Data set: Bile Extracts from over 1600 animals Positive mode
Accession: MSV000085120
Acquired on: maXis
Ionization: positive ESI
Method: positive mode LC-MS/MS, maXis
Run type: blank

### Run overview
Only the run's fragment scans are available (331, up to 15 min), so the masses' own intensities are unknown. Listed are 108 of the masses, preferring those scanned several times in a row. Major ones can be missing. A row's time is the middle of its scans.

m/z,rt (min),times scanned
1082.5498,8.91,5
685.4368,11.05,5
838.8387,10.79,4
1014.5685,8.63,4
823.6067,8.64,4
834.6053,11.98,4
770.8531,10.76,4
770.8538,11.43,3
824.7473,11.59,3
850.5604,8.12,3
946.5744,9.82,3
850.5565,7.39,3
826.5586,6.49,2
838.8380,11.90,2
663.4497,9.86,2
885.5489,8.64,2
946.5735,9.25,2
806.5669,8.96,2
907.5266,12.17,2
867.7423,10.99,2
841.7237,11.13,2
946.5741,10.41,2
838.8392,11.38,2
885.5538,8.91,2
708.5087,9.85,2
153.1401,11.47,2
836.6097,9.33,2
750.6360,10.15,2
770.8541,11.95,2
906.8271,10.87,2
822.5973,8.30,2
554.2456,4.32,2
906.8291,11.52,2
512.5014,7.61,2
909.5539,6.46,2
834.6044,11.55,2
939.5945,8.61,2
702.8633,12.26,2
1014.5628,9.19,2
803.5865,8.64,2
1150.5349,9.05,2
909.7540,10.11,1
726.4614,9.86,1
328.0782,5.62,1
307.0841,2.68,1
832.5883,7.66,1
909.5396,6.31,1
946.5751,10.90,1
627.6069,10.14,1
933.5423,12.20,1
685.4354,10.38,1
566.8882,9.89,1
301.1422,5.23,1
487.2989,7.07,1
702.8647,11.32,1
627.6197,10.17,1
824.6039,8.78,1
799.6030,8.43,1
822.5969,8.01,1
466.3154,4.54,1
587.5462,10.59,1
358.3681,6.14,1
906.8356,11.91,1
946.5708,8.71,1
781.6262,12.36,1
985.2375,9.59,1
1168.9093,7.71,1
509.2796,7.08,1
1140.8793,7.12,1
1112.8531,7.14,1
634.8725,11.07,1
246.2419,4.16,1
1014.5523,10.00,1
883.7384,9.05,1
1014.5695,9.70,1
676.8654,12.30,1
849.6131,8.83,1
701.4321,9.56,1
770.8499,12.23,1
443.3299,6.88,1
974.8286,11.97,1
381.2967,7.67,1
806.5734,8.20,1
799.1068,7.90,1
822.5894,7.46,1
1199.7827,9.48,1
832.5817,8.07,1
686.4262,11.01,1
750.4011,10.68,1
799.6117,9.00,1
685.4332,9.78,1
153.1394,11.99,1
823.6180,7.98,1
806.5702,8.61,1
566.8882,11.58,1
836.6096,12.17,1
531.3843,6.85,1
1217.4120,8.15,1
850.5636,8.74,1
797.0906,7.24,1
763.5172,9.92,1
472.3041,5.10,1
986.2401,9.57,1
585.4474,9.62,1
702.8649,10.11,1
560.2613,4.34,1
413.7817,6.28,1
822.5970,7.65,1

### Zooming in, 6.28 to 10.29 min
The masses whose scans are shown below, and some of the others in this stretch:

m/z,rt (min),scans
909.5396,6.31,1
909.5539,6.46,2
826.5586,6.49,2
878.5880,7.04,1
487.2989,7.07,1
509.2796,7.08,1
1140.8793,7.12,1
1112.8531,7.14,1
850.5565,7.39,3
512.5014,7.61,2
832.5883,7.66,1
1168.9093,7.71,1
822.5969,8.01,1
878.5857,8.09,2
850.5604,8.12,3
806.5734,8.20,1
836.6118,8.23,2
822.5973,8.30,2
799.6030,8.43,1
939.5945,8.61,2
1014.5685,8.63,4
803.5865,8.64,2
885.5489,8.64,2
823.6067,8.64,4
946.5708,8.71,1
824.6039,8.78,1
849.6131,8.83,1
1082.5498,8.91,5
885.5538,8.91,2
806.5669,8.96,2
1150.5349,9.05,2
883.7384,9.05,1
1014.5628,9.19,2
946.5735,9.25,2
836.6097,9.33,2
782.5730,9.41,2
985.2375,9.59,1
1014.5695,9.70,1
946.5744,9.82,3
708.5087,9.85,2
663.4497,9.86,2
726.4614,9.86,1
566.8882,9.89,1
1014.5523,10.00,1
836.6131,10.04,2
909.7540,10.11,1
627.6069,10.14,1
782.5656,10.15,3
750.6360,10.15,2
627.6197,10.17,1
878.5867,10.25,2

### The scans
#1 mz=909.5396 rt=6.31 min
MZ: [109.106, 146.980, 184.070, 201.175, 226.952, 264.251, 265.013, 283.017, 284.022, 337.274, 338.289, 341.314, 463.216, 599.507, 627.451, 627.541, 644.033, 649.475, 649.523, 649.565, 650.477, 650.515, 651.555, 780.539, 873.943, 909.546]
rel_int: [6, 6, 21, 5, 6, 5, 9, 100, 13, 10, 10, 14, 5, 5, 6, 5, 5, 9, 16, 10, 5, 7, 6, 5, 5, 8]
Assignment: Likely the lipid PI 38:4 (C47H83O13P, [M+Na]+).

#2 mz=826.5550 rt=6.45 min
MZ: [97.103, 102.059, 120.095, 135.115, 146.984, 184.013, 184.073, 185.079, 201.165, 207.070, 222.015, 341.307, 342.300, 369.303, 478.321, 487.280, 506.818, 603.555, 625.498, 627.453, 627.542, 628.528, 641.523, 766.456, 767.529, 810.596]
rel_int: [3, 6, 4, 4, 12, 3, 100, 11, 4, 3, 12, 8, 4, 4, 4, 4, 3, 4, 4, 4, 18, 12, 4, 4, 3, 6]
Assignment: Tentative composition C45H81NO10P+.
Peak formulas, by exact mass:
  184.073 C5H15NO4P+
  222.015 C6H9NO6P+
  342.300 C20H40NO3+
  628.528 C40H70NO4+

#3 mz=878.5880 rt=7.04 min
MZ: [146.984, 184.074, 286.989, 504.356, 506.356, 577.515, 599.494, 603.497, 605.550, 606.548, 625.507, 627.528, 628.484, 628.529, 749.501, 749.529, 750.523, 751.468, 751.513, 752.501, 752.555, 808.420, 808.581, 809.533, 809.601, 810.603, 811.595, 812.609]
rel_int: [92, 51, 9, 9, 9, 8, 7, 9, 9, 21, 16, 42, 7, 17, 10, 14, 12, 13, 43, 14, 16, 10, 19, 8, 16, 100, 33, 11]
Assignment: Tentative composition C47H86NNaO10P+. This ion alone may not settle the call.
Peak formulas, by exact mass:
  809.601 C47H86O8P+ (NNaO2 lost)

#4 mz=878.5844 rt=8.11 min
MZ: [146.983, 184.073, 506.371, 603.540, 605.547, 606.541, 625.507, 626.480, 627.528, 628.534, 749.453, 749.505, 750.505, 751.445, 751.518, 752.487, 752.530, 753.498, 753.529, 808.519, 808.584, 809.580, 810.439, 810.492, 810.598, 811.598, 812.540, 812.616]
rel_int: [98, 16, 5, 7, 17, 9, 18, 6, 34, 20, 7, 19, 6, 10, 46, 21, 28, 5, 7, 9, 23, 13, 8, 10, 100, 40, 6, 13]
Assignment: Tentative composition C47H86NNaO10P+. This ion alone may not settle the call.
Peak formulas, by exact mass:
  751.445 C39H69NaO10P+

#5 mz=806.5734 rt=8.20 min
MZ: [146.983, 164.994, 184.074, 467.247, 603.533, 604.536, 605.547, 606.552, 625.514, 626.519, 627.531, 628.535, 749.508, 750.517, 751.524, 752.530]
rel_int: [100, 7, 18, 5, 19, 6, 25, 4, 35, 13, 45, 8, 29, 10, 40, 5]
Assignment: Likely the lipid PC 38:6 (C46H80NO8P, [M+H]+).
Peak formulas, by exact mass:
  164.994 C4H6O5P+
  603.533 C39H71O4+
  605.547 C39H73O4+
  749.508 C43H74O8P+ (C3H7N lost)
  751.524 C43H76O8P+ (C3H5N lost)

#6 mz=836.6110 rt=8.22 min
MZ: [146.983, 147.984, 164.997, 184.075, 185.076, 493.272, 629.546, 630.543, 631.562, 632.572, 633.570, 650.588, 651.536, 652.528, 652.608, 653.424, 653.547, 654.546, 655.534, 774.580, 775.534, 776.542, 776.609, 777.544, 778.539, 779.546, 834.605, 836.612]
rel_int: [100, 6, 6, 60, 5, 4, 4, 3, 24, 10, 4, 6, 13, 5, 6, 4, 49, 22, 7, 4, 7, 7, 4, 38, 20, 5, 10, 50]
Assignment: Tentative composition C46H88NNaO8P+. Class: Glycerophospholipids.
Peak formulas, by exact mass:
  184.075 C12H10NO+
  777.544 C43H79NaO8P+ (C3H9N lost)
  778.539 C42H78NNaO8P+ (C4H10 lost)
  836.612 precursor

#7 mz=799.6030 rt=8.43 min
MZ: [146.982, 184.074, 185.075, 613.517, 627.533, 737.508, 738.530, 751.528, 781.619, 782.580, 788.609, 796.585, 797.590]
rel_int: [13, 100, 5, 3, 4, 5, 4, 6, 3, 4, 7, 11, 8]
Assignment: Tentative composition C45H85NO8P+.

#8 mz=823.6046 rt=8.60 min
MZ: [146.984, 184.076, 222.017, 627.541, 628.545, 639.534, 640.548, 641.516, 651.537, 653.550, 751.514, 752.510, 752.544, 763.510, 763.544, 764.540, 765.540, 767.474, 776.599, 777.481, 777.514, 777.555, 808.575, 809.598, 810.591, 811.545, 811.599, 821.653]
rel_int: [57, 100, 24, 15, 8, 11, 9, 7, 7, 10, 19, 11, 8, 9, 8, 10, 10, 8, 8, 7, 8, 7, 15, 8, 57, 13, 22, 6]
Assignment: Tentative composition C47H85NO8P+.

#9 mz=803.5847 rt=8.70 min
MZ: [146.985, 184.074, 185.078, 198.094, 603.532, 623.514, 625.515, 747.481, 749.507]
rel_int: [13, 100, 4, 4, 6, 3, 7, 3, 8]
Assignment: Tentative composition C43H84N2O9P+.

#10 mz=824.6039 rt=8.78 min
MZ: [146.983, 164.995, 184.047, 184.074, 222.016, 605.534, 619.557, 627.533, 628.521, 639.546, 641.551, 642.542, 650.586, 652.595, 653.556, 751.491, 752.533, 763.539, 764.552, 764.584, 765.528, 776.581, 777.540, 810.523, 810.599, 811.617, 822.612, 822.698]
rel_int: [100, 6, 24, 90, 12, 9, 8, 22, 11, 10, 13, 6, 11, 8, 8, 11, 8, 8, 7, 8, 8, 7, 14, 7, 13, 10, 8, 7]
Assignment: Tentative composition C47H85NO8P+.

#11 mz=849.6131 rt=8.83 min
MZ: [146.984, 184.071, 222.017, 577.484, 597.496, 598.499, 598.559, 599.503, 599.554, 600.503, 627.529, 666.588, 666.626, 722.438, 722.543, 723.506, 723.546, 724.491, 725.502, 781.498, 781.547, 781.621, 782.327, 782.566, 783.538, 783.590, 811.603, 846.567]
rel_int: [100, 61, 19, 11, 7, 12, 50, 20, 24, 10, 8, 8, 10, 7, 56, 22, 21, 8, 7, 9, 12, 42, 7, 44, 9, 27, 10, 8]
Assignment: A weak lead: PC 40:7, C48H82NO8P, [M+NH4]+.
Peak formulas, by exact mass:
  184.071 C5H15NO4P+
  722.543 C42H77NO6P+
  724.491 C40H71NO8P+
  781.547 C43H78N2O8P+ (C5H8 lost)
  782.566 C44H81NO8P+ (C4H5N lost)
  783.538 C46H76N2O6P+

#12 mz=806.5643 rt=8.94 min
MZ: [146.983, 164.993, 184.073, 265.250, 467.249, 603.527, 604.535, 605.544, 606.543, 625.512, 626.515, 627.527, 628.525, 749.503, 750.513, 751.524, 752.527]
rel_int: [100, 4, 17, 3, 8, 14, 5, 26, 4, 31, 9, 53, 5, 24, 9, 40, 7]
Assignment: A weak lead: PC 38:6, C46H80NO8P, [M+H]+.
Peak formulas, by exact mass:
  164.993 C4H6O5P+
  184.073 C5H15NO4P+
  606.543 C38H72NO4+
  751.524 C43H76O8P+ (C3H5N lost)

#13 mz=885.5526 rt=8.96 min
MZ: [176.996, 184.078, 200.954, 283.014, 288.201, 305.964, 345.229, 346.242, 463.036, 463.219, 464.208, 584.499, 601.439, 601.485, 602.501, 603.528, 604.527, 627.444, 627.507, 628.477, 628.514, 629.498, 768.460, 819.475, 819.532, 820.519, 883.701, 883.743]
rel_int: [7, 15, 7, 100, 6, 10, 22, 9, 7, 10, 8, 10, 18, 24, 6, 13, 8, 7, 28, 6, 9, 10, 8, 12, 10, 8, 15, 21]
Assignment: Tentative composition C47H82O13P+. This ion alone may not settle the call.
Peak formulas, by exact mass:
  283.014 C15H8O4P+
  345.229 C18H33O6+
  601.485 C38H65O5+
  627.444 C35H63O9+
  629.498 C36H69O8+
  819.475 C45H72O11P+

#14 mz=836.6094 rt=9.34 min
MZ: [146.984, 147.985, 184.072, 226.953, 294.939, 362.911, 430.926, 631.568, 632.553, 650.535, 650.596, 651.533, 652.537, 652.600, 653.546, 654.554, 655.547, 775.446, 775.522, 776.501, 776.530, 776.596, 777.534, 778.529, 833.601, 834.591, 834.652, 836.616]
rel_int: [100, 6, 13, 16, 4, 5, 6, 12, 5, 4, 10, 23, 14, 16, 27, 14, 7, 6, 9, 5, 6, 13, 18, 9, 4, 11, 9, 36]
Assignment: Ion C48H87NO8P+, likely [M+H]+ of C48H86NO8P; structure open. Class: Glycerophospholipids.
Peak formulas, by exact mass:
  184.072 C5H15NO4P+
  631.568 C41H75O4+
  652.537 C39H75NO4P+
  652.600 C44H78NO2+
  776.596 C46H83NO6P+ (C2H4O2 lost)
  836.616 precursor

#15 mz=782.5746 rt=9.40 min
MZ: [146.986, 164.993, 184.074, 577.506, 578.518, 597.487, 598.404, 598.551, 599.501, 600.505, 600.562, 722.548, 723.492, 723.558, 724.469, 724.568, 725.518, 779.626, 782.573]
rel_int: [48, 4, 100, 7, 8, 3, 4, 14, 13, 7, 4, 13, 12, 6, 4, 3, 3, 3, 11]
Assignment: A weak lead: PC 36:4, C44H80NO8P, [M+H]+. This scan alone may not settle the call.
Peak formulas, by exact mass:
  599.501 C39H67O4+
  600.505 C35H71NO4P+
  722.548 C42H77NO6P+ (C2H4O2 lost)
  723.492 C41H72O8P+ (C3H9N lost)
  782.573 precursor

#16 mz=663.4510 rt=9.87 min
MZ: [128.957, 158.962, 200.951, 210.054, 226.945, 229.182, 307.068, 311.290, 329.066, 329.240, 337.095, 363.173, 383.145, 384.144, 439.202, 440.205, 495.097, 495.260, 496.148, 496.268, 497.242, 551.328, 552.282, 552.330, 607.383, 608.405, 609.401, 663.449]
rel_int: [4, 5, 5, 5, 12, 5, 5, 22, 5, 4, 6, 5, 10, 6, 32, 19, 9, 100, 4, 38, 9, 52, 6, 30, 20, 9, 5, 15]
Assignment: Composition C42H64O4P+; not identified further. This scan alone may not settle the call. Some main peaks are unassigned, so the spectrum may be mixed.

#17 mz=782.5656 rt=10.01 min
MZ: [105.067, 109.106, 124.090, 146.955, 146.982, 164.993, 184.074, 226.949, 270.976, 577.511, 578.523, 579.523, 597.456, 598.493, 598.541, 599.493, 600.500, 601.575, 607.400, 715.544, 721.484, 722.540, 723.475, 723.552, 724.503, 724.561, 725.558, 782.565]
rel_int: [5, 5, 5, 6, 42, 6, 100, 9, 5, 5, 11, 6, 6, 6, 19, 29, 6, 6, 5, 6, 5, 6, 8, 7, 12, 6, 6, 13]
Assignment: Likely the lipid PC 36:4 (C44H80NO8P, [M+H]+).
Peak formulas, by exact mass:
  164.993 C4H6O5P+
  184.074 C5H15NO4P+
  600.500 C38H66NO4+
  601.575 C37H77O5+
  722.540 C42H77NO6P+ (C2H4O2 lost)
  724.561 C42H79NO6P+ (C2H2O2 lost)
  782.565 precursor

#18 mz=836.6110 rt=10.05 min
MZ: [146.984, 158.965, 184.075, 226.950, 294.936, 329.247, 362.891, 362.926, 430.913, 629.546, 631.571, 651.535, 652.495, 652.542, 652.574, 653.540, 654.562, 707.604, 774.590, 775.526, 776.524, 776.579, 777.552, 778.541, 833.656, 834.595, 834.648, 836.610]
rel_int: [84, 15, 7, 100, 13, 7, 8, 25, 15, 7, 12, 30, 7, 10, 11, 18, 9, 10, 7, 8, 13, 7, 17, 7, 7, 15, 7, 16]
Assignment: Tentative composition C46H88NNaO8P+.

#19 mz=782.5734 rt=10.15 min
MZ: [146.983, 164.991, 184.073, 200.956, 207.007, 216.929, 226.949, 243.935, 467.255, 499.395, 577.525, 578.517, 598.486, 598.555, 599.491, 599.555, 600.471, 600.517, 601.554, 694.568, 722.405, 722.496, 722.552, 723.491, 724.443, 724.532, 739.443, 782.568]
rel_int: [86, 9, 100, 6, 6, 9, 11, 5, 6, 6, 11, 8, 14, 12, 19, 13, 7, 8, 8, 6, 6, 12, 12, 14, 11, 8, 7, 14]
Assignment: Likely the lipid PC 36:4 (C44H80NO8P, [M+H]+). This scan alone may not settle the call.
Peak formulas, by exact mass:
  184.073 C5H15NO4P+
  467.255 C25H40O6P+
  577.525 C34H74O4P+
  598.555 C40H72NO2+
  601.554 C40H73O3+
  723.491 C41H72O8P+ (C3H9N lost)
  724.532 C41H75NO7P+ (C3H6O lost)
  782.568 precursor

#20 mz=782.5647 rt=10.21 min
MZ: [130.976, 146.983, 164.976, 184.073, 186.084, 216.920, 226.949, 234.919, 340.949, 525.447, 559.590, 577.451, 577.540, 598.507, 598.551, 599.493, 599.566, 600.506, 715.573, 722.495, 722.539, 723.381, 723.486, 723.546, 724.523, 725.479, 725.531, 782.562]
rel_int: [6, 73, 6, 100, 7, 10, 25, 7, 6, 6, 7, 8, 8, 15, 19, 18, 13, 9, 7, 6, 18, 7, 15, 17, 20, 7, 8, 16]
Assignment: Tentative composition C42H82NNaO8P+. Class: Glycerophospholipids.
Peak formulas, by exact mass:
  722.539 C40H78NNaO6P+ (C2H4O2 lost)
  723.486 C39H73NaO8P+ (C3H9N lost)
  782.562 precursor

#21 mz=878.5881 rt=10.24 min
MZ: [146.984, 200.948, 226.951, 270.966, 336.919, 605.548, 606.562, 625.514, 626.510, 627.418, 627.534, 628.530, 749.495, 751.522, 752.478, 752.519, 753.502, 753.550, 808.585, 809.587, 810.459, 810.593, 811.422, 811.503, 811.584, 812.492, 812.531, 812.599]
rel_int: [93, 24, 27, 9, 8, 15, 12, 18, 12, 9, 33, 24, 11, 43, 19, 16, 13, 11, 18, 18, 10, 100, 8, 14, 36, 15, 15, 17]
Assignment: Tentative composition C47H86NNaO10P+. This ion alone may not settle the call.

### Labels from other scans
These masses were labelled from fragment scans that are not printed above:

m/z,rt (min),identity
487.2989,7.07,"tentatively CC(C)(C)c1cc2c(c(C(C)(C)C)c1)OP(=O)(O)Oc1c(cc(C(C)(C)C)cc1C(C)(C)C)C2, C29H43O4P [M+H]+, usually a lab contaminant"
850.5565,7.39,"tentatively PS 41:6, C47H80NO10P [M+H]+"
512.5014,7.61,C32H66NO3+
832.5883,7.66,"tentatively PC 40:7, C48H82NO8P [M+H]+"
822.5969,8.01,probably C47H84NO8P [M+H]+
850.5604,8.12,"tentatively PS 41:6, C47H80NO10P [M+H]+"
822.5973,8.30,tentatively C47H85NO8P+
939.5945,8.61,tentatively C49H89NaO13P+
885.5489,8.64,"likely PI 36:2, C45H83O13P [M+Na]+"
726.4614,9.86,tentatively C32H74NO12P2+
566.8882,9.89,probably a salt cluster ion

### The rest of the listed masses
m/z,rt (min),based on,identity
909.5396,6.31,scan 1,"likely PI 38:4, C47H83O13P [M+Na]+"
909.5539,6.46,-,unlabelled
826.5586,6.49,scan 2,tentatively C45H81NO10P+
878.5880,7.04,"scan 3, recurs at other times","tentatively C47H86NNaO10P+ (perhaps background, or a peak's tail)"
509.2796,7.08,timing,"probably [M+Na]+ of the molecule that gives 487.2989 (C29H43O4P), usually a lab contaminant"
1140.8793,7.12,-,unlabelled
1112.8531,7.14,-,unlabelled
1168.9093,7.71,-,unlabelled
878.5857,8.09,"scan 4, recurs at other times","tentatively C47H86NNaO10P+ (perhaps background, or a peak's tail)"
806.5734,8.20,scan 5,"likely PC 38:6, C46H80NO8P [M+H]+"
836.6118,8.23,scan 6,tentatively C46H88NNaO8P+
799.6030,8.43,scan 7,perhaps an isotope peak of C45H85NO8P+
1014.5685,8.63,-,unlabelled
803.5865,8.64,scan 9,tentatively C43H84N2O9P+
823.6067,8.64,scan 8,perhaps an isotope peak of C47H85NO8P+
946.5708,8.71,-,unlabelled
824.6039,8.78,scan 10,perhaps an isotope peak of C47H85NO8P+
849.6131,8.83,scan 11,"tentatively PC 40:7, C48H82NO8P [M+NH4]+"
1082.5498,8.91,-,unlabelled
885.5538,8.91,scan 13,tentatively C47H82O13P+
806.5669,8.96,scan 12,"tentatively PC 38:6, C46H80NO8P [M+H]+"
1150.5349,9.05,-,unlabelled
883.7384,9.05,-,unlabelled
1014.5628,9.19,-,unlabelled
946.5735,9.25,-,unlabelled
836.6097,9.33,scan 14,probably C48H86NO8P [M+H]+
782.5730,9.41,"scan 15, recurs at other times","tentatively PC 36:4, C44H80NO8P [M+H]+ (perhaps background, or a peak's tail)"
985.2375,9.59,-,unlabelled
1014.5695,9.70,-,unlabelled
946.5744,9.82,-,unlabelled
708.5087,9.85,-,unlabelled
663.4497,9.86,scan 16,probably C42H64O4P+ (the spectrum may be mixed)
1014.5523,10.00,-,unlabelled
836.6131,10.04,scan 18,tentatively C46H88NNaO8P+
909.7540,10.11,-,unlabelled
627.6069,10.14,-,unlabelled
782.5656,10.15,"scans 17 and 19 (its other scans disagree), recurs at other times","likely PC 36:4, C44H80NO8P [M+H]+ (perhaps background, or a peak's tail)"
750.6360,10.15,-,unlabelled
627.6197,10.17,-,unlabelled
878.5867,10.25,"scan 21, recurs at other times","tentatively C47H86NNaO10P+ (perhaps background, or a peak's tail)"

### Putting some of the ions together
- At 7.07 min, 2 masses probably come from one molecule, tentatively CC(C)(C)c1cc2c(c(C(C)(C)C)c1)OP(=O)(O)Oc1c(cc(C(C)(C)C)cc1C(C)(C)C)C2 (C29H43O4P), usually a lab contaminant: 487.2989 [M+H]+ and 509.2796 [M+Na]+.